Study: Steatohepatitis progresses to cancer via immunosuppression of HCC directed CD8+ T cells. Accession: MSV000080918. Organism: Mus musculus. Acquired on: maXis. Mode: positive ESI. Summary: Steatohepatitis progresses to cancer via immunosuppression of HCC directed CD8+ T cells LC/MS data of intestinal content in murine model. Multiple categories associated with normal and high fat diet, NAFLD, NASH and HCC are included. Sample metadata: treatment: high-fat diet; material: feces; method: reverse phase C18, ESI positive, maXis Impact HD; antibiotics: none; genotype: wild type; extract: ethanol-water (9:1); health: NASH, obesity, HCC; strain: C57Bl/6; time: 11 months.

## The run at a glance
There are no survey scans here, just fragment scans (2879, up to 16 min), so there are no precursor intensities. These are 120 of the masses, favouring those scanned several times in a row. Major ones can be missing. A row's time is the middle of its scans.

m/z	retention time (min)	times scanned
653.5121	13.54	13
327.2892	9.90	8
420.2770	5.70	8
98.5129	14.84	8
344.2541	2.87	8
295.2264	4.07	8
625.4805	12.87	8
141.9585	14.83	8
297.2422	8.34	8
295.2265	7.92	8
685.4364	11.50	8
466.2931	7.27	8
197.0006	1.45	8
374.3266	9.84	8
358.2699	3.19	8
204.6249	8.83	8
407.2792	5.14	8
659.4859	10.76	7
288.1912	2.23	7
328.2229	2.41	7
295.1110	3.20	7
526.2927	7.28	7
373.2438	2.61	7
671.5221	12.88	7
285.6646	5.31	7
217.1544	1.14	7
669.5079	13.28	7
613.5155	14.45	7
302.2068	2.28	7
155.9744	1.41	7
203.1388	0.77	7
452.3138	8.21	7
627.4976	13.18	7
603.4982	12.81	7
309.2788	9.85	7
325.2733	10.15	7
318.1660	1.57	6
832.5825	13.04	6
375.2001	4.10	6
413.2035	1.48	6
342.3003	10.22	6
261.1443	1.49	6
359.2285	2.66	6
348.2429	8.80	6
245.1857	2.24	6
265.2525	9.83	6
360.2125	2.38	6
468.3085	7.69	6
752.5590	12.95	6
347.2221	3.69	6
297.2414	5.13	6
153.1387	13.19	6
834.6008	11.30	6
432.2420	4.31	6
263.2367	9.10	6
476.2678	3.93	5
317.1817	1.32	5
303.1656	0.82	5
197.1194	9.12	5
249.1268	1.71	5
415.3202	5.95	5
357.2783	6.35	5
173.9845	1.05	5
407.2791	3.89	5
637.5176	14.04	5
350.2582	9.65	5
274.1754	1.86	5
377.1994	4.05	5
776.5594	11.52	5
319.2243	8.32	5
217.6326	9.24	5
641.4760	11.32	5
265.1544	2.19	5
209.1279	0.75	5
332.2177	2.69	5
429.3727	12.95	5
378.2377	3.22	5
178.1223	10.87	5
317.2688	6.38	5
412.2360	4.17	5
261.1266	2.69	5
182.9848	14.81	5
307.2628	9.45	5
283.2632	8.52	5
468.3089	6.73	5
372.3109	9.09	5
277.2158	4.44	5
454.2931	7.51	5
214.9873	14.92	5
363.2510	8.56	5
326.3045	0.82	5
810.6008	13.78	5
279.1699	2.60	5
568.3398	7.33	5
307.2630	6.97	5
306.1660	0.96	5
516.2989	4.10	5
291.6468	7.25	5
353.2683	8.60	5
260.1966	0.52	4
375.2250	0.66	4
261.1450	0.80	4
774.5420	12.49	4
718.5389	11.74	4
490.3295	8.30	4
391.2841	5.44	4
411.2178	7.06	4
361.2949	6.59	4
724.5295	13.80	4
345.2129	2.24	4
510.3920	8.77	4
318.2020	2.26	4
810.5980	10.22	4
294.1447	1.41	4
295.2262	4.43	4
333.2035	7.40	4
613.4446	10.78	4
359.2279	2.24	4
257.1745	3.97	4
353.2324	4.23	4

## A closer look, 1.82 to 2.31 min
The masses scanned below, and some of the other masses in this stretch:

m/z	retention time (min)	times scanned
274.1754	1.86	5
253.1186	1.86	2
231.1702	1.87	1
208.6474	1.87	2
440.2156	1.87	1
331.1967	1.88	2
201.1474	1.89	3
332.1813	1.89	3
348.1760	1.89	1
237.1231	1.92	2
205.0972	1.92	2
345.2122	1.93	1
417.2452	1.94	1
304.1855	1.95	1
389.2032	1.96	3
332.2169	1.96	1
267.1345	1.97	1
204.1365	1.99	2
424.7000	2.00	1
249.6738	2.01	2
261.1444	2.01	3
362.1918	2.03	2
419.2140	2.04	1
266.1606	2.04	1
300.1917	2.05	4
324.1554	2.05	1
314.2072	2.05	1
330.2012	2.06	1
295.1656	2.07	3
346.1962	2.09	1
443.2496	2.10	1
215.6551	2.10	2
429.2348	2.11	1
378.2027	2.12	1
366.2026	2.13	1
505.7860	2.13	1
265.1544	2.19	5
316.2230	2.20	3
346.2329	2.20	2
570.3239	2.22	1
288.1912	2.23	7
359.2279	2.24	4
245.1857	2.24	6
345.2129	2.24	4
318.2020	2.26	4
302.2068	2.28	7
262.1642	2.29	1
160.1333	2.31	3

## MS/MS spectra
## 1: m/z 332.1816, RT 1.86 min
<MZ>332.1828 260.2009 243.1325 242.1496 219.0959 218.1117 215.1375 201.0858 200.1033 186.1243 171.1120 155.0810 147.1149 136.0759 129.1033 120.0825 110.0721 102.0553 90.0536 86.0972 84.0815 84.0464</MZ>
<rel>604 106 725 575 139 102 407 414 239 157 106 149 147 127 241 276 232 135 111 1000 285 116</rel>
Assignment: Ion C14H26N3O6+, likely [M+H]+ of C14H25N3O6; structure open. This scan alone may not settle the call.
Peak assignments: 332.1828 C14H26N3O6+ (precursor); 242.1496 C11H20N3O3+ (C3H6O3 lost); 200.1033 C8H14N3O3+; 186.1243 C8H16N3O2+; 155.0810 C7H11N2O2+; 136.0759 C8H10NO+; 129.1033 C6H13N2O+; 110.0721 C5H8N3+; 102.0553 C4H8NO2+; 86.0972 C5H12N+; 84.0815 C5H10N+

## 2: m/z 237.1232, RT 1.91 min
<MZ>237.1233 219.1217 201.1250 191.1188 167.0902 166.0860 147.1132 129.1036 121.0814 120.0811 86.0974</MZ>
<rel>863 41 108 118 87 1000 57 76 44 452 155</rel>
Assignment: Tentatively Ala-phe, CC(N)C(=O)NC(Cc1ccccc1)C(=O)O or a related isomer (C12H16N2O3, [M+H]+). This scan alone may not settle the call.
Structure candidates for C12H16N2O3 [M+H]+, most likely first: Ala-phe, CC(N)C(=O)NC(Cc1ccccc1)C(=O)O (0.32); none of these (0.68)
Peak assignments: 237.1233 C12H17N2O3+ (precursor); 191.1188 C11H15N2O+ (CH2O2 lost); 166.0860 C9H12NO2+ (C3H5NO lost); 120.0811 C8H10N+; 86.0974 C5H12N+

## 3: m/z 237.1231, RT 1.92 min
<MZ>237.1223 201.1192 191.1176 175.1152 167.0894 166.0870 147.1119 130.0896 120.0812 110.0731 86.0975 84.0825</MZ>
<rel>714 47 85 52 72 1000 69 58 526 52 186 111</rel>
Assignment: Ion C12H17N2O3+, likely [M+H]+ of C12H16N2O3; structure open. This scan alone may not settle the call.
Peak assignments: 237.1223 C12H17N2O3+ (precursor); 191.1176 C11H15N2O+ (CH2O2 lost); 166.0870 C9H12NO2+ (C3H5NO lost); 120.0812 C8H10N+; 86.0975 C5H12N+

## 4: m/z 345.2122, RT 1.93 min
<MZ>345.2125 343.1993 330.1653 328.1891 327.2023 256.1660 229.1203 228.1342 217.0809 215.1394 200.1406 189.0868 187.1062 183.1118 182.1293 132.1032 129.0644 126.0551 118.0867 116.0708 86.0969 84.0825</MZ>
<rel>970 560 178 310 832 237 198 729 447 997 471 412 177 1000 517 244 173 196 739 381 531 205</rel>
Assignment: Ion formula probably C15H29N4O5+.
Peak assignments: 345.2125 C15H29N4O5+ (precursor); 327.2023 C15H27N4O4+ (H2O lost); 256.1660 C12H22N3O3+ (C3H7NO2 lost); 229.1203 C13H15N3O+•; 228.1342 C10H18N3O3+; 215.1394 C10H19N2O3+; 189.0868 C7H13N2O4+; 182.1293 C9H16N3O+; 126.0551 C6H8NO2+; 118.0867 C5H12NO2+; 116.0708 C5H10NO2+; 86.0969 C5H12N+

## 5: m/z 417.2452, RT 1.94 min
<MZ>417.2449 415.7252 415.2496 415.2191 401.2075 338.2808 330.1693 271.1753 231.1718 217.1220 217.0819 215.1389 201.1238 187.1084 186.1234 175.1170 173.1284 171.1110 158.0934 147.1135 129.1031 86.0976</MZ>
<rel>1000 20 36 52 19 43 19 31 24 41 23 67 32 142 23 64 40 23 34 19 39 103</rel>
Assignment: Ion C17H33N6O6+, likely [M+H]+ of C17H32N6O6; structure open. Likely class: Polypeptides.
Structure candidates for C17H32N6O6 [M+H]+, most likely first: glutamylleucylarginine, CC(C)CC(NC(=O)C(N)CCC(=O)O)C(=O)NC(CCCN=C(N)N)C(=O)O (0.08); CC(C)CC(NC(=O)CCC(N)C(=O)O)C(=O)NC(CCCN=C(N)N)C(=O)O (0.04); CC(=O)OCC(N)C(=O)NC(CC(C)C)C(=O)NC(CCCN=C(N)N)C(=O)O (in silico) (0.03); none of these (0.85)
Peak assignments: 417.2449 C17H33N6O6+ (precursor); 330.1693 C17H22N4O3+•; 217.0819 C8H13N2O5+; 215.1389 C10H19N2O3+; 201.1238 C9H17N2O3+; 187.1084 C8H15N2O3+; 186.1234 C8H16N3O2+; 173.1284 C8H17N2O2+; 158.0934 C6H12N3O2+; 147.1135 C6H15N2O2+; 129.1031 C6H13N2O+

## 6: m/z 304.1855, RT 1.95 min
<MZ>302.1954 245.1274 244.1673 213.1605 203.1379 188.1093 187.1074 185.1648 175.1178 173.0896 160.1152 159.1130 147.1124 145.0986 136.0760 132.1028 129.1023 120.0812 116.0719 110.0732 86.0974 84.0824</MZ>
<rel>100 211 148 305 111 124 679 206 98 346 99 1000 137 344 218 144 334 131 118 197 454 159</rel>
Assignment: Ion C13H26N3O5+, likely [M+H]+ of C13H25N3O5; structure open.
Peak assignments: 213.1605 C11H21N2O2+ (C2H5NO3 lost); 187.1074 C8H15N2O3+; 185.1648 C10H21N2O+; 159.1130 C7H15N2O2+; 147.1124 C6H15N2O2+; 136.0760 C8H10NO+; 132.1028 C6H14NO2+; 129.1023 C6H13N2O+; 120.0812 C8H10N+; 86.0974 C5H12N+

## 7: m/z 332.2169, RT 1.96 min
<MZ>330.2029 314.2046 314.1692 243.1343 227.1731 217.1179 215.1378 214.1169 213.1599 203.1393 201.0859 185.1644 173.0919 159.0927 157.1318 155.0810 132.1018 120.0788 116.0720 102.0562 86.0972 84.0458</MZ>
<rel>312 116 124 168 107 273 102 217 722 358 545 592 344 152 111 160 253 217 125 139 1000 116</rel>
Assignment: Ion C15H30N3O5+, likely [M+H]+ of C15H29N3O5; structure open.
Peak assignments: 243.1343 C11H19N2O4+ (C4H11NO lost); 217.1179 C9H17N2O4+; 213.1599 C11H21N2O2+; 203.1393 C9H19N2O3+; 185.1644 C10H21N2O+; 173.0919 C7H13N2O3+; 159.0927 C10H11N2+; 155.0810 C7H11N2O2+; 132.1018 C6H14NO2+; 86.0972 C5H12N+

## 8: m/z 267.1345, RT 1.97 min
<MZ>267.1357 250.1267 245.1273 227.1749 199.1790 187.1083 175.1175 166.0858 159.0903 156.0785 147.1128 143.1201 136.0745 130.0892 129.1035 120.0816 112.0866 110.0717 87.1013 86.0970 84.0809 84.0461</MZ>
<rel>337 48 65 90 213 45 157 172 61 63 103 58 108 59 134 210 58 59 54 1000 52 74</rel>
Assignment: Tentatively H-Thr-Phe-OH, CC(O)C(N)C(=O)NC(Cc1ccccc1)C(=O)O or a related isomer (C13H18N2O4, [M+H]+). Likely class: Carboxylic acids and derivatives. This scan alone may not settle the call.
Structure candidates for C13H18N2O4 [M+H]+, most likely first: H-Thr-Phe-OH, CC(O)C(N)C(=O)NC(Cc1ccccc1)C(=O)O (0.32); COCC(N)C(=O)NC(Cc1ccccc1)C(=O)O (0.03); none of these (0.65)
Peak assignments: 267.1357 C13H19N2O4+ (precursor); 187.1083 C8H15N2O3+ (C5H4O lost); 166.0858 C9H12NO2+; 147.1128 C6H15N2O2+; 120.0816 C8H10N+; 86.0970 C5H12N+; 84.0809 C5H10N+

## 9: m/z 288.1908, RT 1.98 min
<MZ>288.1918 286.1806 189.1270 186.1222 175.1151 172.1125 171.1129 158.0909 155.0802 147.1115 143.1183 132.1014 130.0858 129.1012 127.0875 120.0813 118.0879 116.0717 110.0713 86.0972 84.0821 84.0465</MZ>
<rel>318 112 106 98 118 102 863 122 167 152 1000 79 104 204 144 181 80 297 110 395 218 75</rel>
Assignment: Ion C13H26N3O4+, likely [M+H]+ of C13H25N3O4; structure open.
Structure candidates for C13H25N3O4 [M+H]+, most likely first: Gly-Leu-Val, CC(C)CC(NC(=O)CN)C(=O)NC(C(=O)O)C(C)C (0.06); Gly-Ile-Val, CCC(C)C(NC(=O)CN)C(=O)NC(C(=O)O)C(C)C (0.04); none of these (0.90)
Peak assignments: 288.1918 C13H26N3O4+ (precursor); 189.1270 C11H15N3+•; 172.1125 C12H14N+; 171.1129 C8H15N2O2+; 143.1183 C7H15N2O+; 132.1014 C6H14NO2+; 130.0858 C6H12NO2+; 127.0875 C6H11N2O+; 120.0813 C8H10N+; 116.0717 C5H10NO2+; 110.0713 C5H8N3+; 86.0972 C5H12N+

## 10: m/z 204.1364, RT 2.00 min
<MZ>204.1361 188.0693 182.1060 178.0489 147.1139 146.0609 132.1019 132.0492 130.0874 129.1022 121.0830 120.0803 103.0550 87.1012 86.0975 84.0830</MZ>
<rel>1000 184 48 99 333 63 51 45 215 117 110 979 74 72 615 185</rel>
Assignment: Low-mass fragments fit 120.0803 C8H10N+. Possible markers: 120.0803 (phenylalanine immonium).

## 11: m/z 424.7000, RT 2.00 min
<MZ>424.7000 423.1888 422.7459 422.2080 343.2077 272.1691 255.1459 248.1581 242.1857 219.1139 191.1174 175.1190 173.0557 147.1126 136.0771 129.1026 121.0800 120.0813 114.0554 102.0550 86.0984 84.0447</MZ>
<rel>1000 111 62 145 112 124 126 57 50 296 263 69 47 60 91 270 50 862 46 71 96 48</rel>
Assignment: Low-mass fragments fit 173.0557 C6H9N2O4+, 147.1126 C6H15N2O2+, 129.1026 C6H13N2O+, 120.0813 C8H10N+, 114.0554 C5H8NO2+, 102.0550 C4H8NO2+, 84.0447 C4H6NO+. Possible markers: 120.0813 (phenylalanine immonium).

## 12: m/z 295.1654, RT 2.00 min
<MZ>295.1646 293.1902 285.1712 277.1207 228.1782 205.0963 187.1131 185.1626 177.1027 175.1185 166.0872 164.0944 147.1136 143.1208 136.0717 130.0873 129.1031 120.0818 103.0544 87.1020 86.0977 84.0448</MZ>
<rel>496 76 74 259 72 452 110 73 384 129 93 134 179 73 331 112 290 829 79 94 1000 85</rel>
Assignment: Ion C15H23N2O4+, likely [M+H]+ of C15H22N2O4; structure open.

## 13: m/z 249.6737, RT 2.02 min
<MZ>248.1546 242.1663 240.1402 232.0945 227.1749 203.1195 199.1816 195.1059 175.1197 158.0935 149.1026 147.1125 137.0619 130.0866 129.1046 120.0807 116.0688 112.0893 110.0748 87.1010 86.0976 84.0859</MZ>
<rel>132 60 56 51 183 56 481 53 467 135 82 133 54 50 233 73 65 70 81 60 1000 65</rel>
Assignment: Unassigned.

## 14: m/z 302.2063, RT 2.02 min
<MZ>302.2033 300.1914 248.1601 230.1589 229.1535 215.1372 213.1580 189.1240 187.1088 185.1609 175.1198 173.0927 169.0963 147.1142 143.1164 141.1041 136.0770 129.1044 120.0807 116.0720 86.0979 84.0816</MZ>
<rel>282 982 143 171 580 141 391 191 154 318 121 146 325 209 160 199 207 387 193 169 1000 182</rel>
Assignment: Ion formula probably C14H28N3O4+. This scan alone may not settle the call.

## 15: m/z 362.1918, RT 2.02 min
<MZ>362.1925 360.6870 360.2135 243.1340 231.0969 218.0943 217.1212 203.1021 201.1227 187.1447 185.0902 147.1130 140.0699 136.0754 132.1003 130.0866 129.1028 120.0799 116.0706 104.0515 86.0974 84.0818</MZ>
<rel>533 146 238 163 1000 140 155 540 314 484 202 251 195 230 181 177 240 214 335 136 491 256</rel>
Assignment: Ion C15H28N3O7+, likely [M+H]+ of C15H27N3O7; structure open. This scan alone may not settle the call.
Structure candidates for C15H27N3O7 [M+H]+, most likely first: Glu-Thr-Ile, CCC(C)C(NC(=O)C(NC(=O)C(N)CCC(=O)O)C(C)O)C(=O)O (0.07); Thr-Glu-Ile, CCC(C)C(NC(=O)C(CCC(=O)O)NC(=O)C(N)C(C)O)C(=O)O (0.04); none of these (0.89)
Peak assignments: 362.1925 C15H28N3O7+ (precursor); 243.1340 C11H19N2O4+; 231.0969 C9H15N2O5+; 218.0943 C13H14O3+•; 217.1212 C12H15N3O+•; 203.1021 C8H15N2O4+; 201.1227 C9H17N2O3+; 187.1447 C9H19N2O2+; 147.1130 C6H15N2O2+; 140.0699 C7H10NO2+; 136.0754 C8H10NO+; 130.0866 C6H12NO2+; 129.1028 C6H13N2O+; 116.0706 C5H10NO2+; 86.0974 C5H12N+; 84.0818 C5H10N+

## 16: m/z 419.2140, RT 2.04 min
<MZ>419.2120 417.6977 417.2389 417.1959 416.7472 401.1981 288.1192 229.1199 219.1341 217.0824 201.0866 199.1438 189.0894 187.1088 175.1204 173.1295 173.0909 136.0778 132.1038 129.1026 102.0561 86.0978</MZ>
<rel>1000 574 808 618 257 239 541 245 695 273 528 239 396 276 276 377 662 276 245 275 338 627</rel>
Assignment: Ion formula probably C17H31N4O8+. This scan alone may not settle the call.

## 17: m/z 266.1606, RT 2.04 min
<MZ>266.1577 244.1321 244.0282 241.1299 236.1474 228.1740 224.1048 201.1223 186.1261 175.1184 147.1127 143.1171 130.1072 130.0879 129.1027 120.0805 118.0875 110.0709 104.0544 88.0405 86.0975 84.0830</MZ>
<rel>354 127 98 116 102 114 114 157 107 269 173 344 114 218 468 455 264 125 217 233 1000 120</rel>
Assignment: Losses from the precursor: C6H12O6 to 86.0975. Low-mass fragments fit 147.1127 C6H15N2O2+, 129.1027 C6H13N2O+, 120.0805 C8H10N+, 110.0709 C5H8N3+. Possible markers: 120.0805 (phenylalanine immonium).

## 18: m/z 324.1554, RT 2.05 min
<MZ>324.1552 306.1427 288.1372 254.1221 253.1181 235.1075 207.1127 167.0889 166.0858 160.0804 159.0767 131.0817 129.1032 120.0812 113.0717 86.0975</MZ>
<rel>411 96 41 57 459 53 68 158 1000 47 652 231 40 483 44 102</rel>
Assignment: Likely Ala-Ser-Phe, CC(N)C(=O)NC(CO)C(=O)NC(Cc1ccccc1)C(=O)O or a close isomer (C15H21N3O5, [M+H]+).
Peak assignments: 324.1552 C15H22N3O5+ (precursor); 253.1181 C12H17N2O4+ (C3H5NO lost); 235.1075 C12H15N2O3+ (C3H7NO2 lost); 207.1127 C11H15N2O2+; 166.0858 C9H12NO2+; 159.0767 C6H11N2O3+; 131.0817 C5H11N2O2+; 129.1032 C6H13N2O+; 120.0812 C8H10N+; 113.0717 C5H9N2O+; 86.0975 C5H12N+

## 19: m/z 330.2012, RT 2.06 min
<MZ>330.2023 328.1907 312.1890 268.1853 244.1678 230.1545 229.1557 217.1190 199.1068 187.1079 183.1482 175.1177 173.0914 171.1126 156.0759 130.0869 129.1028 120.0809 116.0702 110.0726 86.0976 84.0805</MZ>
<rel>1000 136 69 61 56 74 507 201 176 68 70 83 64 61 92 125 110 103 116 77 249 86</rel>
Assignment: Ion C15H28N3O5+, likely [M+H]+ of C15H27N3O5; structure open.
Peak assignments: 330.2023 C15H28N3O5+ (precursor); 229.1557 C11H21N2O3+; 217.1190 C9H17N2O4+; 187.1079 C8H15N2O3+; 173.0914 C7H13N2O3+; 171.1126 C8H15N2O2+; 130.0869 C6H12NO2+; 129.1028 C6H13N2O+; 120.0809 C8H10N+; 116.0702 C5H10NO2+; 84.0805 C5H10N+

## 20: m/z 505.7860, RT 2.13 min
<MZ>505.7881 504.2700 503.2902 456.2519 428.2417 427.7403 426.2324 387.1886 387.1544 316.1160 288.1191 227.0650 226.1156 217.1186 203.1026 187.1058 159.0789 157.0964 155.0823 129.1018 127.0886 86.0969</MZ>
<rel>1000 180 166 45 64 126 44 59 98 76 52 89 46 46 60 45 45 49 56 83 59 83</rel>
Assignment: Losses from the precursor: C6H6 to 427.7403. Low-mass fragments fit 86.0969 C5H12N+. Possible markers: 86.0969 (leucine or isoleucine immonium).

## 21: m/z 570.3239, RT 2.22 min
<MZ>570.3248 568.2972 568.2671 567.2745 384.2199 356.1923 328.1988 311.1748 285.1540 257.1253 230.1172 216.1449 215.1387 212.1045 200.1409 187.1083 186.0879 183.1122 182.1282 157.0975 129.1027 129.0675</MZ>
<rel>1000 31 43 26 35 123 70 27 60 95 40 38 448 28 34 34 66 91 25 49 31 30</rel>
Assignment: Ion formula probably C25H44N7O8+.
Peak assignments: 570.3248 C25H44N7O8+ (precursor); 384.2199 C12H30N7O7+; 356.1923 C15H26N5O5+; 328.1988 C14H26N5O4+; 311.1748 C19H23N2O2+; 285.1540 C11H25O8+; 257.1253 C10H17N4O4+; 230.1172 C14H16NO2+; 215.1387 C10H19N2O3+; 187.1083 C8H15N2O3+; 186.0879 C7H12N3O3+; 183.1122 C9H15N2O2+; 182.1282 C9H16N3O+; 157.0975 C7H13N2O2+; 129.1027 C6H13N2O+

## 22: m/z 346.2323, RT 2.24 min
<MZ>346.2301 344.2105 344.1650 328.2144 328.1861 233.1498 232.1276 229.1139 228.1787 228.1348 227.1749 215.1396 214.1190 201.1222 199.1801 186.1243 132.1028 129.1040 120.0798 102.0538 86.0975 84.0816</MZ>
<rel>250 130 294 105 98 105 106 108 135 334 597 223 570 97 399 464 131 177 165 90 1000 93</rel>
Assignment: Ion C16H32N3O5+, likely [M+H]+ of C16H31N3O5; structure open. Likely class: Polypeptides.
Peak assignments: 346.2301 C16H32N3O5+ (precursor); 233.1498 C10H21N2O4+; 228.1348 C10H18N3O3+; 227.1749 C12H23N2O2+; 215.1396 C10H19N2O3+; 214.1190 C9H16N3O3+; 199.1801 C11H23N2O+; 186.1243 C8H16N3O2+; 132.1028 C6H14NO2+; 86.0975 C5H12N+; 84.0816 C5H10N+

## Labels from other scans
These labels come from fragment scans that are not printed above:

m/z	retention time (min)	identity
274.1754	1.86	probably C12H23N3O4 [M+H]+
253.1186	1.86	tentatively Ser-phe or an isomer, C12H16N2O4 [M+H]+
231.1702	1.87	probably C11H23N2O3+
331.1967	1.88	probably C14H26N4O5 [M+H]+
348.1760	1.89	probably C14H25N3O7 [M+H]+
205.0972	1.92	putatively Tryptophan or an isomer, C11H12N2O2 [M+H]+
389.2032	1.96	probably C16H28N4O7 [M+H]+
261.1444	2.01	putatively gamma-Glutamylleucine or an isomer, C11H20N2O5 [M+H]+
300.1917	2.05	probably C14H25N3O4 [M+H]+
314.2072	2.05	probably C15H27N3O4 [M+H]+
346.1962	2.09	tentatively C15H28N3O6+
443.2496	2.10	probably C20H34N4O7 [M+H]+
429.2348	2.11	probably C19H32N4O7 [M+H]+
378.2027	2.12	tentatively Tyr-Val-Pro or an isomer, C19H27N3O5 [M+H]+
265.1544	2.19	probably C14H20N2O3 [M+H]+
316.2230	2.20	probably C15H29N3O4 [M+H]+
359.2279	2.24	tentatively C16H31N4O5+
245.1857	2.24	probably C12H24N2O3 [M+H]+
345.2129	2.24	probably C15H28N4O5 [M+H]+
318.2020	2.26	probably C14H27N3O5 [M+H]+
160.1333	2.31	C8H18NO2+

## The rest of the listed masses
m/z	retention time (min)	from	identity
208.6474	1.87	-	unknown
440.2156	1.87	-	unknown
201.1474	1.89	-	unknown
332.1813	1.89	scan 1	probably C14H25N3O6 [M+H]+
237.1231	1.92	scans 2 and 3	tentatively Ala-phe or an isomer, C12H16N2O3 [M+H]+
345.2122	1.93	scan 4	tentatively C15H29N4O5+
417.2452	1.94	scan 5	probably C17H32N6O6 [M+H]+
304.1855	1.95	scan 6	probably C13H25N3O5 [M+H]+
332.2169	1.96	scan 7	probably C15H29N3O5 [M+H]+
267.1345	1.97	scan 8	tentatively H-Thr-Phe-OH or an isomer, C13H18N2O4 [M+H]+
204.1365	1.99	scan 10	unknown
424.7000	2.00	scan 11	unknown
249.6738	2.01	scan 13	unknown
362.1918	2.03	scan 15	probably C15H27N3O7 [M+H]+
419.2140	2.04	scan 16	tentatively C17H31N4O8+
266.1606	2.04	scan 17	unknown
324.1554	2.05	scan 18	likely Ala-Ser-Phe or an isomer, C15H21N3O5 [M+H]+
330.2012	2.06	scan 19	probably C15H27N3O5 [M+H]+
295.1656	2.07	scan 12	probably C15H22N2O4 [M+H]+
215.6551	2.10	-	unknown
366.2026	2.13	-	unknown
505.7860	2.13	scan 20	unknown
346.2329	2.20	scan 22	probably C16H31N3O5 [M+H]+
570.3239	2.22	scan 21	tentatively C25H44N7O8+
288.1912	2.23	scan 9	probably C13H25N3O4 [M+H]+
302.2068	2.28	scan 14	tentatively C14H28N3O4+
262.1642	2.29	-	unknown